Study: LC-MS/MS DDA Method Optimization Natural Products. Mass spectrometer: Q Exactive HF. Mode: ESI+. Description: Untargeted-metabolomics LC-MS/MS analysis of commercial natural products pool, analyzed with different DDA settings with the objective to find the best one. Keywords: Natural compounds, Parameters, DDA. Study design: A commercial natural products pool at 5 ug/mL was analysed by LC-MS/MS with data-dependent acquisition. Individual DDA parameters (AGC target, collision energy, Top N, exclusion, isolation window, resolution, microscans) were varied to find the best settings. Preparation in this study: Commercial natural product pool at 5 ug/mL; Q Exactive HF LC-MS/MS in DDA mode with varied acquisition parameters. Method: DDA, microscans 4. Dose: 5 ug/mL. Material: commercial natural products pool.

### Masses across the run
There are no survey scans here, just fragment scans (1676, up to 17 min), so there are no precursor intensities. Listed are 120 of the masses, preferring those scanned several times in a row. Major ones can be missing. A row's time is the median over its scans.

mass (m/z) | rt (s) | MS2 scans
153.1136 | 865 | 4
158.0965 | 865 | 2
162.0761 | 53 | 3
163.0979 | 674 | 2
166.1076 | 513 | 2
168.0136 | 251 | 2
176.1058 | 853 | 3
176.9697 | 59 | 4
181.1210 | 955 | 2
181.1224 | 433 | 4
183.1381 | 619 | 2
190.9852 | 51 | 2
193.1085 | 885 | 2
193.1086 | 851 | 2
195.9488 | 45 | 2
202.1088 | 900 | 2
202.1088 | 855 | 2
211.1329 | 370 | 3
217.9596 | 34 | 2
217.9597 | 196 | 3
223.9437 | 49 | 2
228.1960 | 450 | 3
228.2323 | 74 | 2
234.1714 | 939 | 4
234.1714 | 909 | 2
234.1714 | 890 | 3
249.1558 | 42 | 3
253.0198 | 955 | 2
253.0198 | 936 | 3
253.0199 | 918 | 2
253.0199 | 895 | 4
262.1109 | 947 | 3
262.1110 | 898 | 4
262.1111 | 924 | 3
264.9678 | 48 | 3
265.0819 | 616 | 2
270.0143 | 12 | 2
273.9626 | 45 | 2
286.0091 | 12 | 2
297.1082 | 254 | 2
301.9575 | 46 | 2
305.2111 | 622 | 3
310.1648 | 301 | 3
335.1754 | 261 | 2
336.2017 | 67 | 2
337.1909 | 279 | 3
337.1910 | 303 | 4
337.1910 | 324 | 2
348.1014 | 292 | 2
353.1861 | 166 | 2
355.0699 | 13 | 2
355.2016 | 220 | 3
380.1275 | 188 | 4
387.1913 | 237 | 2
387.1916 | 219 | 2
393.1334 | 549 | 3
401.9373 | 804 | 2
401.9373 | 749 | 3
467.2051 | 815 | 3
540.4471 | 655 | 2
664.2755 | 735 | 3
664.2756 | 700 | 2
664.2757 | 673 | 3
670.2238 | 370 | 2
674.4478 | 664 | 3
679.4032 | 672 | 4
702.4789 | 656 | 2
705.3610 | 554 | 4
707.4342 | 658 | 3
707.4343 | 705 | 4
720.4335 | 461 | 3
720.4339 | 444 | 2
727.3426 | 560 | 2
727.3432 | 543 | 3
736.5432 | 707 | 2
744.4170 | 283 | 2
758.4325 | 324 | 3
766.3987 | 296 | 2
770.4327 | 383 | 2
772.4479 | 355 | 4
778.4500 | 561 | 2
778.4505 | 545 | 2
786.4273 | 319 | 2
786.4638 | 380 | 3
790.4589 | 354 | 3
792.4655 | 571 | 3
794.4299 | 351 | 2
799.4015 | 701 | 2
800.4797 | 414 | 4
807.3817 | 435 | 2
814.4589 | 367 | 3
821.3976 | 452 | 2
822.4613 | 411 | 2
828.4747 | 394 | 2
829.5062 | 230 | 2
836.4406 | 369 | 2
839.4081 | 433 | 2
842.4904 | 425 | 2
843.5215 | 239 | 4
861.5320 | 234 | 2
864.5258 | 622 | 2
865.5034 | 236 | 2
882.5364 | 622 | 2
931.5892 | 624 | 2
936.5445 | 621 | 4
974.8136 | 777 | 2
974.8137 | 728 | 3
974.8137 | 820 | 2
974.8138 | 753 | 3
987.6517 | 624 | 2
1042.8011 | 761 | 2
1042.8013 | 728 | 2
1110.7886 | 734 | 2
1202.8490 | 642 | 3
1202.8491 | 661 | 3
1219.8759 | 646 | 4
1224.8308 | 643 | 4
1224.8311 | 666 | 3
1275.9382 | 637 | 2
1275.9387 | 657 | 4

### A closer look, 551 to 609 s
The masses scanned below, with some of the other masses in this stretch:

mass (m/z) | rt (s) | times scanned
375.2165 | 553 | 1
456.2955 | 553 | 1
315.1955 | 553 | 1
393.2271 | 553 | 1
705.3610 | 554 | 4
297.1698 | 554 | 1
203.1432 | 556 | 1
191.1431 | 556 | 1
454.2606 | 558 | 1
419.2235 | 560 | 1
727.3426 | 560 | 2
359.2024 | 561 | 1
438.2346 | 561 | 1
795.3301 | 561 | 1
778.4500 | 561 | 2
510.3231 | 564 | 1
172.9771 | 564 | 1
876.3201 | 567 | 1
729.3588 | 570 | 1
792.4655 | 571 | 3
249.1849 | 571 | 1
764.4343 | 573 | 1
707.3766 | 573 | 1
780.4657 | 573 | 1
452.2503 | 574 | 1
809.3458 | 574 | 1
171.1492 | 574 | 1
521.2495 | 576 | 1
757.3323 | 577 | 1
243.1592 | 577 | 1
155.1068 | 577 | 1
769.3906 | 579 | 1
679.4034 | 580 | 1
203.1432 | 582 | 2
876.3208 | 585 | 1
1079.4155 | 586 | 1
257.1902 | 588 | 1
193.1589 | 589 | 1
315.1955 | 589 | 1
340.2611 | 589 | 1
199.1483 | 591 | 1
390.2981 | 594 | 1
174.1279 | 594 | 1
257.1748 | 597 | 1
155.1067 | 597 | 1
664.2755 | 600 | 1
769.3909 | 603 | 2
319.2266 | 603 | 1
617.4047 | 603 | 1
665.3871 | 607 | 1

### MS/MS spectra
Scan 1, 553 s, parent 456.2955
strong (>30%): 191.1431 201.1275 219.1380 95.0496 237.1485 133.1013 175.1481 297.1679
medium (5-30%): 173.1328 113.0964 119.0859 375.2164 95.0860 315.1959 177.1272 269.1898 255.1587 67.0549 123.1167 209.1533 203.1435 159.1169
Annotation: [M+NH4]+ of C24H38O7; a weak lead is C=CC1(C)CC(=O)C2(O)C(C)(O1)C(OC(=O)CCC)C(O)C1C(C)(C)CCC(O)C12C or something close to it. (p = 0.52). Likely class: Prenol lipids.
Peaks:
375.2164 = C22H31O5+
255.1587 = C14H23O4+
237.1485 = C14H21O3+
219.1380 = C14H19O2+
209.1533 = C13H21O2+
203.1435 = C14H19O+
201.1275 = C14H17O+
191.1431 = C13H19O+
177.1272 = C12H17O+
175.1481 = C13H19+
173.1328 = C13H17+
159.1169 = C12H15+
133.1013 = C10H13+
123.1167 = C9H15+
119.0859 = C9H11+
113.0964 = C7H13O+
95.0860 = C7H11+
95.0496 = C6H7O+
67.0549 = C5H7+

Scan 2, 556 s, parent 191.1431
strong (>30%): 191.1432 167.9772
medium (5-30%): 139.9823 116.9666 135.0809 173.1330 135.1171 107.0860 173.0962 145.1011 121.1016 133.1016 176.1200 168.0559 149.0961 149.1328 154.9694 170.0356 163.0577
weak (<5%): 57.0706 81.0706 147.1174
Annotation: Tentative composition C13H19O+. May be an in-source fragment.

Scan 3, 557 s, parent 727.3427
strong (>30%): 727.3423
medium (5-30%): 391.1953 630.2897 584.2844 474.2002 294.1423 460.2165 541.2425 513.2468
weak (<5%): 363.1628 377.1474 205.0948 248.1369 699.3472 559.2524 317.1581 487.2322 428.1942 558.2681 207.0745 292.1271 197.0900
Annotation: [M+Na]+ of C37H48N6O8; a weak lead is Antibiotic A-54556B, CC=CC=CC=CC(=O)NC(Cc1ccccc1)C(=O)NC1COC(=O)C2CCCN2C(=O)C(C)NC(=O)C(C)N(C)C(=O)C2CCCN2C1=O or something close to it. (p = 0.62). Likely class: Peptidomimetics.
Peaks:
727.3423 = precursor
699.3472 = C36H48N6NaO7+ (loss of CO)
630.2897 = C32H41N5NaO7+ (loss of C5H7NO)
584.2844 = C31H39N5NaO5+
558.2681 = C29H37N5NaO5+
460.2165 = C20H31N5NaO6+
377.1474 = C20H22N2NaO4+
363.1628 = C12H23N6O7+
294.1423 = C12H21N3NaO4+
292.1271 = C12H19N3NaO4+
248.1369 = C11H19N3NaO2+
207.0745 = C8H12N2NaO3+
205.0948 = C9H14N2NaO2+
197.0900 = C7H14N2NaO3+

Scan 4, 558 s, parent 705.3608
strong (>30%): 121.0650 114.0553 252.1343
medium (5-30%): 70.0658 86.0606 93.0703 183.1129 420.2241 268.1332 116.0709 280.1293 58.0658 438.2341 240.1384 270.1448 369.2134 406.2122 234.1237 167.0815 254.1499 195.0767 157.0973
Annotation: [M+H]+ of C37H48N6O8; a weak lead is Antibiotic A-54556B, CC=CC=CC=CC(=O)NC(Cc1ccccc1)C(=O)NC1COC(=O)C2CCCN2C(=O)C(C)NC(=O)C(C)N(C)C(=O)C2CCCN2C1=O or something close to it. (p = 0.70). Likely class: Peptidomimetics.
Peaks:
420.2241 = C20H30N5O5+
406.2122 = C24H28N3O3+
369.2134 = C17H29N4O5+
280.1293 = C13H18N3O4+
270.1448 = C12H20N3O4+
268.1332 = C17H18NO2+
254.1499 = C12H20N3O3+
252.1343 = C12H18N3O3+
240.1384 = C16H18NO+
234.1237 = C12H16N3O2+
195.0767 = C9H11N2O3+
183.1129 = C9H15N2O2+
167.0815 = C8H11N2O2+
157.0973 = C7H13N2O2+
121.0650 = C8H9O+
116.0709 = C5H10NO2+
114.0553 = C5H8NO2+
93.0703 = C7H9+
86.0606 = C4H8NO+
70.0658 = C4H8N+
58.0658 = C3H8N+

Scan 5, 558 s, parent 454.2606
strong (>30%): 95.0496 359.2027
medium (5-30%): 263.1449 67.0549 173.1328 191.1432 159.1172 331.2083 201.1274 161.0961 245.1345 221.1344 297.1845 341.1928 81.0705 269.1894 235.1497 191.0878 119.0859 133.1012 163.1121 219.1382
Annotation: Low-mass fragments fit 173.1328 C13H17+, 163.1121 C11H15O+, 161.0961 C11H13O+, 159.1172 C12H15+, 133.1012 C10H13+, 119.0859 C9H11+, 95.0496 C6H7O+. Formula: undetermined. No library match.

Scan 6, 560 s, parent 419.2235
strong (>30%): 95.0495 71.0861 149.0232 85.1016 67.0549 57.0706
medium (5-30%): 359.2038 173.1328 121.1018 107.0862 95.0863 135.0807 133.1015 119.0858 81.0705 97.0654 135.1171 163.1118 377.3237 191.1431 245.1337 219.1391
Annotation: Mass differences fit C2H4O2 to 359.2038. Low-mass fragments fit 173.1328 C13H17+, 163.1118 C11H15O+, 149.0232 C8H5O3+, 135.1171 C10H15+, 135.0807 C9H11O+, 133.1015 C10H13+, 121.1018 C9H13+, 119.0858 C9H11+, 97.0654 C6H9O+, 95.0495 C6H7O+, 85.1016 C6H13+. Formula: undetermined. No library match.

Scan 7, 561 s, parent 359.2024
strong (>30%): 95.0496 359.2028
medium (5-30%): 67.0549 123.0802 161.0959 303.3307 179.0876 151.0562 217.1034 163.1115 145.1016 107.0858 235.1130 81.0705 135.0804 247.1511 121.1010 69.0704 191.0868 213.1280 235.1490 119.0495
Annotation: Low-mass fragments fit 161.0959 C11H13O+, 145.1016 C11H13+, 135.0804 C9H11O+, 123.0802 C8H11O+, 121.1010 C9H13+, 107.0858 C8H11+, 95.0496 C6H7O+, 69.0704 C5H9+. Formula: undetermined. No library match.

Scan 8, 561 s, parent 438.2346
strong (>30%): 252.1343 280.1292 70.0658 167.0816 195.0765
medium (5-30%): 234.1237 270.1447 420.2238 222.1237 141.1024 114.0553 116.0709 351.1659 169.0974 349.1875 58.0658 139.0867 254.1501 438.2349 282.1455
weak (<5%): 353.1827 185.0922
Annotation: Ion C20H32N5O6+, likely [M+H]+ of C20H31N5O6; structure open. (p = 0.79).
Peaks:
438.2349 = precursor
420.2238 = C20H30N5O5+ (loss of H2O)
353.1827 = C16H25N4O5+ (loss of C4H7NO)
351.1659 = C16H23N4O5+ (loss of C4H9NO)
349.1875 = C17H25N4O4+ (loss of C3H7NO2)
282.1455 = C13H20N3O4+
280.1292 = C13H18N3O4+
270.1447 = C12H20N3O4+
254.1501 = C12H20N3O3+
252.1343 = C12H18N3O3+
234.1237 = C12H16N3O2+
222.1237 = C11H16N3O2+
195.0765 = C9H11N2O3+
185.0922 = C8H13N2O3+
169.0974 = C8H13N2O2+
167.0816 = C8H11N2O2+
141.1024 = C7H13N2O+
139.0867 = C7H11N2O+
116.0709 = C5H10NO2+
114.0553 = C5H8NO2+
70.0658 = C4H8N+
58.0658 = C3H8N+
Chance of each structure for C20H31N5O6 [M+H]+:
0.23 CC1NC(=O)C(C)N(C)C(=O)C2CCCN2C(=O)C(N)COC(=O)C2CCCN2C1=O
0.77 something else

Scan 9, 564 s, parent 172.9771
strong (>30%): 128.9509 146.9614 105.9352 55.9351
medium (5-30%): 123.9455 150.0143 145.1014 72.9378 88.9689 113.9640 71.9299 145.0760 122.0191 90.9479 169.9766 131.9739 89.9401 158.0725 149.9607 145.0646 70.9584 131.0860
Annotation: Reads as inorganic or metal-containing ion. (p = 0.80)

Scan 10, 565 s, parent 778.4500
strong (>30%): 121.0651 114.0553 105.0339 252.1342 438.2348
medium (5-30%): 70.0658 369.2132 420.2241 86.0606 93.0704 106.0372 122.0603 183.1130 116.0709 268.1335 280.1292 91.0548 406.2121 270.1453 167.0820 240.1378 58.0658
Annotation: Low-mass fragments fit 167.0820 C8H11N2O2+, 122.0603 C7H8NO+, 121.0651 C8H9O+, 116.0709 C5H10NO2+, 114.0553 C5H8NO2+, 93.0704 C7H9+, 91.0548 C7H7+, 86.0606 C4H8NO+. Formula: undetermined. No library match.

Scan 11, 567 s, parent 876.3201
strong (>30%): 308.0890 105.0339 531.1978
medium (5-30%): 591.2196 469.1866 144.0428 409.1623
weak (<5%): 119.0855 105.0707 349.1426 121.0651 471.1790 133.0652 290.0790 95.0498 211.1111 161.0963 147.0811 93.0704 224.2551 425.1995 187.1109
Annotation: Tentatively Paclitaxel, CC(=O)OC1C(=O)C2(C)C(O)CC3OCC3(OC(C)=O)C2C(OC(=O)c2ccccc2)C2(O)CC(OC(=O)C(O)C(NC(=O)c3ccccc3)c3ccccc3)C(C)=C1C2(C)C (C47H51NO14, [M+Na]+). (p = 0.55). Likely class: Prenol lipids.
Peaks:
591.2196 = C31H36NaO10+
469.1866 = C26H29O8+
409.1623 = C22H26NaO6+
349.1426 = C20H22NaO4+
308.0890 = C16H15NNaO4+
144.0428 = C7H7NNaO+
121.0651 = C8H9O+
119.0855 = C9H11+
105.0707 = C8H9+
105.0339 = C7H5O+
Chance of each structure for C47H51NO14 [M+Na]+:
0.55 Paclitaxel, CC(=O)OC1C(=O)C2(C)C(O)CC3OCC3(OC(C)=O)C2C(OC(=O)c2ccccc2)C2(O)CC(OC(=O)C(O)C(NC(=O)c3ccccc3)c3ccccc3)C(C)=C1C2(C)C
0.05 CC(=O)OC1C(=O)C2(C)C(O)CC3OCC3(OC(=O)c3ccccc3)C2C(OC(C)=O)C2(O)CC(OC(=O)C(O)C(NC(=O)c3ccccc3)c3ccccc3)C(C)=C1C2(C)C
0.04 CC(=O)OC1C(=O)C2(C)C(O)CC(OC(C)=O)C3(CO3)C2C(OC(=O)c2ccccc2)C2(O)CC(OC(=O)C(O)C(NC(=O)c3ccccc3)c3ccccc3)C(C)=C1C2(C)C
0.36 something else

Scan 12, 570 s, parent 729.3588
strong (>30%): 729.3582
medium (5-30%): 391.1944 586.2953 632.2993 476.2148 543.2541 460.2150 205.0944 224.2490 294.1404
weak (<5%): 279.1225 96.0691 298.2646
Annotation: Ion C37H50N6NaO8+, likely [M+Na]+ of C37H50N6O8; structure open. (p = 0.86).
Peaks:
729.3582 = precursor
632.2993 = C35H42N3O8+ (loss of C2H8N3Na)
543.2541 = C24H36N6NaO7+
476.2148 = C22H30N5O7+
391.1944 = C14H27N6O7+
Chance of each structure for C37H50N6O8 [M+Na]+:
0.14 CCCC=CC=CC(=O)NC(Cc1ccccc1)C(=O)NC1COC(=O)C2CCCN2C(=O)C(C)NC(=O)C(C)N(C)C(=O)C2CCCN2C1=O (in silico)
0.86 something else

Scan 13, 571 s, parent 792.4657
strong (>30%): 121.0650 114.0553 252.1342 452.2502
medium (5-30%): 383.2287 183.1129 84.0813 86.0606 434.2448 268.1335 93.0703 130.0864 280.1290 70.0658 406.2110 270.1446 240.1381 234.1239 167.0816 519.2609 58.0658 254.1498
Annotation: Low-mass fragments fit 167.0816 C8H11N2O2+, 130.0864 C6H12NO2+, 121.0650 C8H9O+, 114.0553 C5H8NO2+, 93.0703 C7H9+, 86.0606 C4H8NO+, 84.0813 C5H10N+. Formula: undetermined. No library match.

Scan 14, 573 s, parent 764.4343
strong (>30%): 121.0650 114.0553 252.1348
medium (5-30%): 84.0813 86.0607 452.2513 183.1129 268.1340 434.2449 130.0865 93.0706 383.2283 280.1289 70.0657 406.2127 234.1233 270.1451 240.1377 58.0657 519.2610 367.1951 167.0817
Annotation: Tentative composition C40H58N7O8+. (p = 0.56).
Peaks:
519.2610 = C29H35N4O5+
452.2513 = C21H34N5O6+
434.2449 = C26H32N3O3+
406.2127 = C24H28N3O3+
383.2283 = C16H29N7O4+•
367.1951 = C12H27N6O7+
280.1289 = C13H18N3O4+
270.1451 = C12H20N3O4+
268.1340 = C17H18NO2+
252.1348 = C12H18N3O3+
234.1233 = C12H16N3O2+
183.1129 = C9H15N2O2+
167.0817 = C8H11N2O2+
130.0865 = C6H12NO2+
121.0650 = C8H9O+
114.0553 = C5H8NO2+
93.0706 = C7H9+
86.0607 = C4H8NO+
84.0813 = C5H10N+
70.0657 = C4H8N+
58.0657 = C3H8N+

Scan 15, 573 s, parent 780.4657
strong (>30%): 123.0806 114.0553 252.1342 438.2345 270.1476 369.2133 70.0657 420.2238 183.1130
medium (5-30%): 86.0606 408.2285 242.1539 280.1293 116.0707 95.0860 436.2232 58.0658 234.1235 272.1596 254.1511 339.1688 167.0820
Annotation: Low-mass fragments fit 167.0820 C8H11N2O2+, 123.0806 C8H11O+, 116.0707 C5H10NO2+, 114.0553 C5H8NO2+, 95.0860 C7H11+, 86.0606 C4H8NO+. Formula: undetermined. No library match.

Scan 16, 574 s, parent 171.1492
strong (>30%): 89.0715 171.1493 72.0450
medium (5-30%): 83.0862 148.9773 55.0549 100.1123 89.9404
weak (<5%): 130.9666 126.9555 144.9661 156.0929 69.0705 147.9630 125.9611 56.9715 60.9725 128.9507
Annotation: Ion C9H19N2O+, likely [M+H]+ of C9H18N2O; structure open. (p = 0.89).
Peaks:
171.1493 = precursor
100.1123 = C6H14N+ (loss of C3H5NO)
89.0715 = C3H9N2O+ (loss of C6H10)
83.0862 = C6H11+ (loss of C3H8N2O)
72.0450 = C3H6NO+ (loss of C6H13N)
55.0549 = C4H7+
Chance of each structure for C9H18N2O [M+H]+:
0.15 3-Cyclohexyl-1,1-dimethylurea, CN(C)C(=O)NC1CCCCC1
0.85 something else

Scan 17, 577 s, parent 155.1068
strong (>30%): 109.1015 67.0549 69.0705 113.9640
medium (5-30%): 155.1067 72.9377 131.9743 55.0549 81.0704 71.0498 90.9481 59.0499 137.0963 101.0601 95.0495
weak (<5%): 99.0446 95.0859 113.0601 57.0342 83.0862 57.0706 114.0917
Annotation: Ion C9H15O2+, likely [M+H]+ of C9H14O2; structure open. (p = 0.89).
Peaks:
155.1067 = precursor
137.0963 = C9H13O+ (loss of H2O)
109.1015 = C8H13+ (loss of CH2O2)
101.0601 = C5H9O2+ (loss of C4H6)
99.0446 = C5H7O2+ (loss of C4H8)
95.0859 = C7H11+ (loss of C2H4O2)
95.0495 = C6H7O+ (loss of C3H8O)
81.0704 = C6H9+ (loss of C3H6O2)
71.0498 = C4H7O+ (loss of C5H8O)
69.0705 = C5H9+ (loss of C4H6O2)
67.0549 = C5H7+ (loss of C4H8O2)
59.0499 = C3H7O+ (loss of C6H8O)
55.0549 = C4H7+

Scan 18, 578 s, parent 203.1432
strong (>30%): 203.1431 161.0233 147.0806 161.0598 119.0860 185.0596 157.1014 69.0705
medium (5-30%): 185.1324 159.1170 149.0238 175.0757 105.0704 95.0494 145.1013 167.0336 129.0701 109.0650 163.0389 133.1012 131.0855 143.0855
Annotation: Ion formula C14H19O+; adduct and structure open. (p = 0.95).
Peaks:
203.1431 = precursor
185.1324 = C14H17+ (loss of H2O)
159.1170 = C12H15+ (loss of C2H4O)
157.1014 = C12H13+ (loss of C2H6O)
147.0806 = C10H11O+ (loss of C4H8)
145.1013 = C11H13+ (loss of C3H6O)
143.0855 = C11H11+ (loss of C3H8O)
133.1012 = C10H13+ (loss of C4H6O)
131.0855 = C10H11+ (loss of C4H8O)
129.0701 = C10H9+ (loss of C4H10O)
119.0860 = C9H11+ (loss of C5H8O)
109.0650 = C7H9O+ (loss of C7H10)
105.0704 = C8H9+ (loss of C6H10O)
95.0494 = C6H7O+
69.0705 = C5H9+

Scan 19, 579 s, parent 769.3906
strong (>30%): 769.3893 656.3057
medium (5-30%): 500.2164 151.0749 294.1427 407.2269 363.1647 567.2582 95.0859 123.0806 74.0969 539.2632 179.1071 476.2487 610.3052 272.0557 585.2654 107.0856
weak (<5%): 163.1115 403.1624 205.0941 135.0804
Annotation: Ion C41H57N2O12+, likely [M+H]+ of C41H56N2O12; structure open. This scan alone may not settle the call. (p = 0.80).
Peaks:
769.3893 = precursor
656.3057 = C35H46NO11+
585.2654 = C27H41N2O12+
567.2582 = C32H39O9+
539.2632 = C31H39O8+
500.2164 = C26H32N2O8+•
476.2487 = C22H38NO10+
403.1624 = C21H25NO7+•
363.1647 = C16H27O9+
272.0557 = C14H10NO5+
179.1071 = C11H15O2+
163.1115 = C11H15O+
151.0749 = C9H11O2+
135.0804 = C9H11O+
123.0806 = C8H11O+
107.0856 = C8H11+
95.0859 = C7H11+
74.0969 = C4H12N+
Chance of each structure for C41H56N2O12 [M+H]+:
0.21 CCN(CC)C(=O)COc1cc2c(O)c3c(O)c(C)c4c(c13)C(=O)C(C)(OC=CC(OC)C(C)C(O)C(C)C(O)C(C)C(O)C(C)C=CC=C(C)C(=O)N2)O4
0.05 CCCNCc1c2c(O)c3c(O)c(C)c4c(c3c1O)C(=O)C(C)(OC=CC(OC)C(C)C(OC(C)=O)C(C)C(O)C(C)C(O)C(C)C=CC=C(C)C(=O)N2)O4
0.74 something else

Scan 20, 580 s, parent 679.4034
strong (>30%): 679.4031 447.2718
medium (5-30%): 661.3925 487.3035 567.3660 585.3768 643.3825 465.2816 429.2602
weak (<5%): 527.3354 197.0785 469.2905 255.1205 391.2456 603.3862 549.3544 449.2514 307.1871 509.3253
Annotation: [M+Na]+ of C35H60O11; a weak lead is Monensin B, COC(C(C)C(=O)O)C(C)C1OC2(CCC(C)(C3CCC(C)(C4OC(C5OC(O)(CO)C(C)CC5C)CC4C)O3)O2)CC(O)C1C or something close to it. (p = 0.52). Likely class: Fatty Acyls.
Peaks:
679.4031 = precursor
661.3925 = C35H58NaO10+ (loss of H2O)
603.3862 = C33H56NaO8+ (loss of C2H4O3)
585.3768 = C33H54NaO7+ (loss of C2H6O4)
527.3354 = C30H48NaO6+
487.3035 = C27H44NaO6+
447.2718 = C24H40NaO6+
391.2456 = C21H36NaO5+
255.1205 = C11H20NaO5+
197.0785 = C8H14NaO4+
Chance of each structure for C35H60O11 [M+Na]+:
0.26 Monensin B, COC(C(C)C(=O)O)C(C)C1OC2(CCC(C)(C3CCC(C)(C4OC(C5OC(O)(CO)C(C)CC5C)CC4C)O3)O2)CC(O)C1C
0.74 something else

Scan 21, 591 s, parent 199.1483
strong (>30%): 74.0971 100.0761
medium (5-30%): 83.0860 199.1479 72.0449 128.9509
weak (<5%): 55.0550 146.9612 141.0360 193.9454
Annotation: Ion formula C15H19+; adduct and structure open. This scan alone may not settle the call. Much of the strong signal is not assigned to this ion.

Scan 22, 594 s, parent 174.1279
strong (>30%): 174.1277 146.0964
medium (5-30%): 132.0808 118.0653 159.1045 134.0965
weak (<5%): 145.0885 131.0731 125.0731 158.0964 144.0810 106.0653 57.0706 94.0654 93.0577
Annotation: [M+H]+ of C12H15N; a weak lead is 2,2,4-Trimethyl-1,2-dihydroquinoline, CC1=CC(C)(C)Nc2ccccc21 or something close to it. (p = 0.69). Likely class: Quinolines and derivatives.
Peaks:
174.1277 = precursor
159.1045 = C11H13N+•
158.0964 = C11H12N+ (loss of CH4)
146.0964 = C10H12N+ (loss of C2H4)
144.0810 = C10H10N+ (loss of C2H6)
134.0965 = C9H12N+ (loss of C3H4)
132.0808 = C9H10N+ (loss of C3H6)
118.0653 = C8H8N+ (loss of C4H8)
106.0653 = C7H8N+ (loss of C5H8)
Chance of each structure for C12H15N [M+H]+:
0.45 2,2,4-Trimethyl-1,2-dihydroquinoline, CC1=CC(C)(C)Nc2ccccc21
0.55 something else

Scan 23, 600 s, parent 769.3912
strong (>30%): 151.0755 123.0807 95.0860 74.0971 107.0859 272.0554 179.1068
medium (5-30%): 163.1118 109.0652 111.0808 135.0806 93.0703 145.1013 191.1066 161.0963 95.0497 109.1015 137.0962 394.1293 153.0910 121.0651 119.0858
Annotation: Ion C41H57N2O12+, likely [M+H]+ of C41H56N2O12; structure open. (p = 0.86).
Peaks:
394.1293 = C22H20NO6+
272.0554 = C14H10NO5+
191.1066 = C12H15O2+
179.1068 = C11H15O2+
163.1118 = C11H15O+
161.0963 = C11H13O+
153.0910 = C9H13O2+
151.0755 = C9H11O2+
145.1013 = C11H13+
137.0962 = C9H13O+
135.0806 = C9H11O+
123.0807 = C8H11O+
121.0651 = C8H9O+
119.0858 = C9H11+
111.0808 = C7H11O+
109.1015 = C8H13+
109.0652 = C7H9O+
107.0859 = C8H11+
95.0860 = C7H11+
95.0497 = C6H7O+
93.0703 = C7H9+
74.0971 = C4H12N+
Chance of each structure for C41H56N2O12 [M+H]+:
0.29 CCN(CC)C(=O)COc1cc2c(O)c3c(O)c(C)c4c(c13)C(=O)C(C)(OC=CC(OC)C(C)C(O)C(C)C(O)C(C)C(O)C(C)C=CC=C(C)C(=O)N2)O4
0.07 CCCNCc1c2c(O)c3c(O)c(C)c4c(c3c1O)C(=O)C(C)(OC=CC(OC)C(C)C(OC(C)=O)C(C)C(O)C(C)C(O)C(C)C=CC=C(C)C(=O)N2)O4
0.64 something else

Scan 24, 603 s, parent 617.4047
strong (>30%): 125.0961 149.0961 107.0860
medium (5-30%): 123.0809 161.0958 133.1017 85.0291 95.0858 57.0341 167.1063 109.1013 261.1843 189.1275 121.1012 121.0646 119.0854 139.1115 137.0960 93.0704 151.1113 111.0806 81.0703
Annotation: Tentative composition C36H57O8+. (p = 0.58).
Peaks:
261.1843 = C17H25O2+
189.1275 = C13H17O+
167.1063 = C10H15O2+
161.0958 = C11H13O+
151.1113 = C10H15O+
149.0961 = C10H13O+
139.1115 = C9H15O+
137.0960 = C9H13O+
133.1017 = C10H13+
125.0961 = C8H13O+
123.0809 = C8H11O+
121.1012 = C9H13+
121.0646 = C8H9O+
119.0854 = C9H11+
111.0806 = C7H11O+
109.1013 = C8H13+
107.0860 = C8H11+
95.0858 = C7H11+
93.0704 = C7H9+
85.0291 = C4H5O2+
81.0703 = C6H9+
57.0341 = C3H5O+

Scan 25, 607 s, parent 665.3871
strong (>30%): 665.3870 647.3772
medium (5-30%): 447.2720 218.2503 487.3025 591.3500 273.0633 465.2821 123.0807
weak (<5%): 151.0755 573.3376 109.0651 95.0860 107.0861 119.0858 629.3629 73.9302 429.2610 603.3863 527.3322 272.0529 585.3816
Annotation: [M+Na]+ of C34H58O11; a weak lead is 3-O-Demethylmonensin B, CC1CC(C)C(O)(CO)OC1C1CC(C)C(C2(C)CCC(C3(C)CCC4(CC(O)C(C)C(C(C)C(O)C(C)C(=O)O)O4)O3)O2)O1 or something close to it. (p = 0.51). Likely class: Fatty Acyls.
Peaks:
665.3870 = precursor
647.3772 = C34H56NaO10+ (loss of H2O)
603.3863 = C33H56NaO8+ (loss of CH2O3)
591.3500 = C31H52NaO9+ (loss of C3H6O2)
487.3025 = C27H44NaO6+
465.2821 = C24H42NaO7+
447.2720 = C24H40NaO6+
429.2610 = C24H38NaO5+
151.0755 = C9H11O2+
123.0807 = C8H11O+
119.0858 = C9H11+
109.0651 = C7H9O+
107.0861 = C8H11+
95.0860 = C7H11+
Chance of each structure for C34H58O11 [M+Na]+:
0.27 3-O-Demethylmonensin B, CC1CC(C)C(O)(CO)OC1C1CC(C)C(C2(C)CCC(C3(C)CCC4(CC(O)C(C)C(C(C)C(O)C(C)C(=O)O)O4)O3)O2)O1
0.73 something else

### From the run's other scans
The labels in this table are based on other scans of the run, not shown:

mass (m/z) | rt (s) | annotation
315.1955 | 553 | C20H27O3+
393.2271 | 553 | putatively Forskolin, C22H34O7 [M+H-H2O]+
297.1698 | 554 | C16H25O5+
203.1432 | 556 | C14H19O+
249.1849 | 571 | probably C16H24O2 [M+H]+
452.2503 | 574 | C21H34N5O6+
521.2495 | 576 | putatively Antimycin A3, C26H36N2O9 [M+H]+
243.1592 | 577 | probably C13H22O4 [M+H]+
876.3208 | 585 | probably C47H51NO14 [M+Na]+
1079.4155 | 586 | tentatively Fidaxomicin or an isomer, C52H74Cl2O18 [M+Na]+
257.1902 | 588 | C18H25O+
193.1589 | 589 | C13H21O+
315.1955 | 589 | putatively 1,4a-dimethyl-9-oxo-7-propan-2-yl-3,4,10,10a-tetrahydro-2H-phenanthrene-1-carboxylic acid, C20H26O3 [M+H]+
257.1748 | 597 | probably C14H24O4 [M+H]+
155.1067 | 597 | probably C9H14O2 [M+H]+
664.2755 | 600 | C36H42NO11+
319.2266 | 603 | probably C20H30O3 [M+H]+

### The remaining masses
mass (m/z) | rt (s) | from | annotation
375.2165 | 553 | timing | probably [M+H-2H2O]+ of the molecule that gives 393.2271 (putatively Forskolin)
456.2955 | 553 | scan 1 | tentatively C=CC1(C)CC(=O)C2(O)C(C)(O1)C(OC(=O)CCC)C(O)C1C(C)(C)CCC(O)C12C or an isomer, C24H38O7 [M+NH4]+
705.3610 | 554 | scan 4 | tentatively Antibiotic A-54556B or an isomer, C37H48N6O8 [M+H]+
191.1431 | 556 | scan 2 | tentatively C13H19O+
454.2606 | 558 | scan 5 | unknown
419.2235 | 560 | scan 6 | unknown
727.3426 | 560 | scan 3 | tentatively Antibiotic A-54556B or an isomer, C37H48N6O8 [M+Na]+
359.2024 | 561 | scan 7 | unknown
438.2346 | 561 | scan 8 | probably C20H31N5O6 [M+H]+
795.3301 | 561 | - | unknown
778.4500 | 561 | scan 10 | unknown
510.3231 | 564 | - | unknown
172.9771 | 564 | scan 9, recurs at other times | probably an inorganic or metal-containing ion (perhaps background, or a peak's tail)
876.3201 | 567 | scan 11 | tentatively Paclitaxel, C47H51NO14 [M+Na]+
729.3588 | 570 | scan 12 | probably C37H50N6O8 [M+Na]+
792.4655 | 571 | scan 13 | unknown
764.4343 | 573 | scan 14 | tentatively C40H58N7O8+
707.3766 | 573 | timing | probably [M+H]+ of the molecule that gives 729.3588 (C37H50N6O8)
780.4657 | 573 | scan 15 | unknown
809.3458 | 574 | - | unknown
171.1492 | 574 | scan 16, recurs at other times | probably C9H18N2O [M+H]+ (perhaps background, or a peak's tail)
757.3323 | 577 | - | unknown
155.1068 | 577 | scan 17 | probably C9H14O2 [M+H]+
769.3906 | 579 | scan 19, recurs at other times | probably C41H56N2O12 [M+H]+ (perhaps background, or a peak's tail)
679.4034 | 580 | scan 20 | tentatively Monensin B or an isomer, C35H60O11 [M+Na]+
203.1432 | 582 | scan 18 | C14H19O+
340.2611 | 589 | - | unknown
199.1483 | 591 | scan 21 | probably C15H19+ (the spectrum may be mixed)
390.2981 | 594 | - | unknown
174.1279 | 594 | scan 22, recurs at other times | tentatively 2,2,4-Trimethyl-1,2-dihydroquinoline or an isomer, C12H15N [M+H]+, usually a lab contaminant (perhaps background, or a peak's tail)
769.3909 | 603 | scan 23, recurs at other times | probably C41H56N2O12 [M+H]+ (perhaps background, or a peak's tail)
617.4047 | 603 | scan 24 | tentatively C36H57O8+
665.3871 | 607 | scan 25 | tentatively 3-O-Demethylmonensin B or an isomer, C34H58O11 [M+Na]+

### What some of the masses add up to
- At 553 s, 2 masses probably come from one molecule, putatively Forskolin (C22H34O7): 393.2271 [M+H-H2O]+ and 375.2165 [M+H-2H2O]+.
- At 570 s, 2 masses probably come from one molecule, C37H50N6O8: 729.3588 [M+Na]+ and 707.3766 [M+H]+.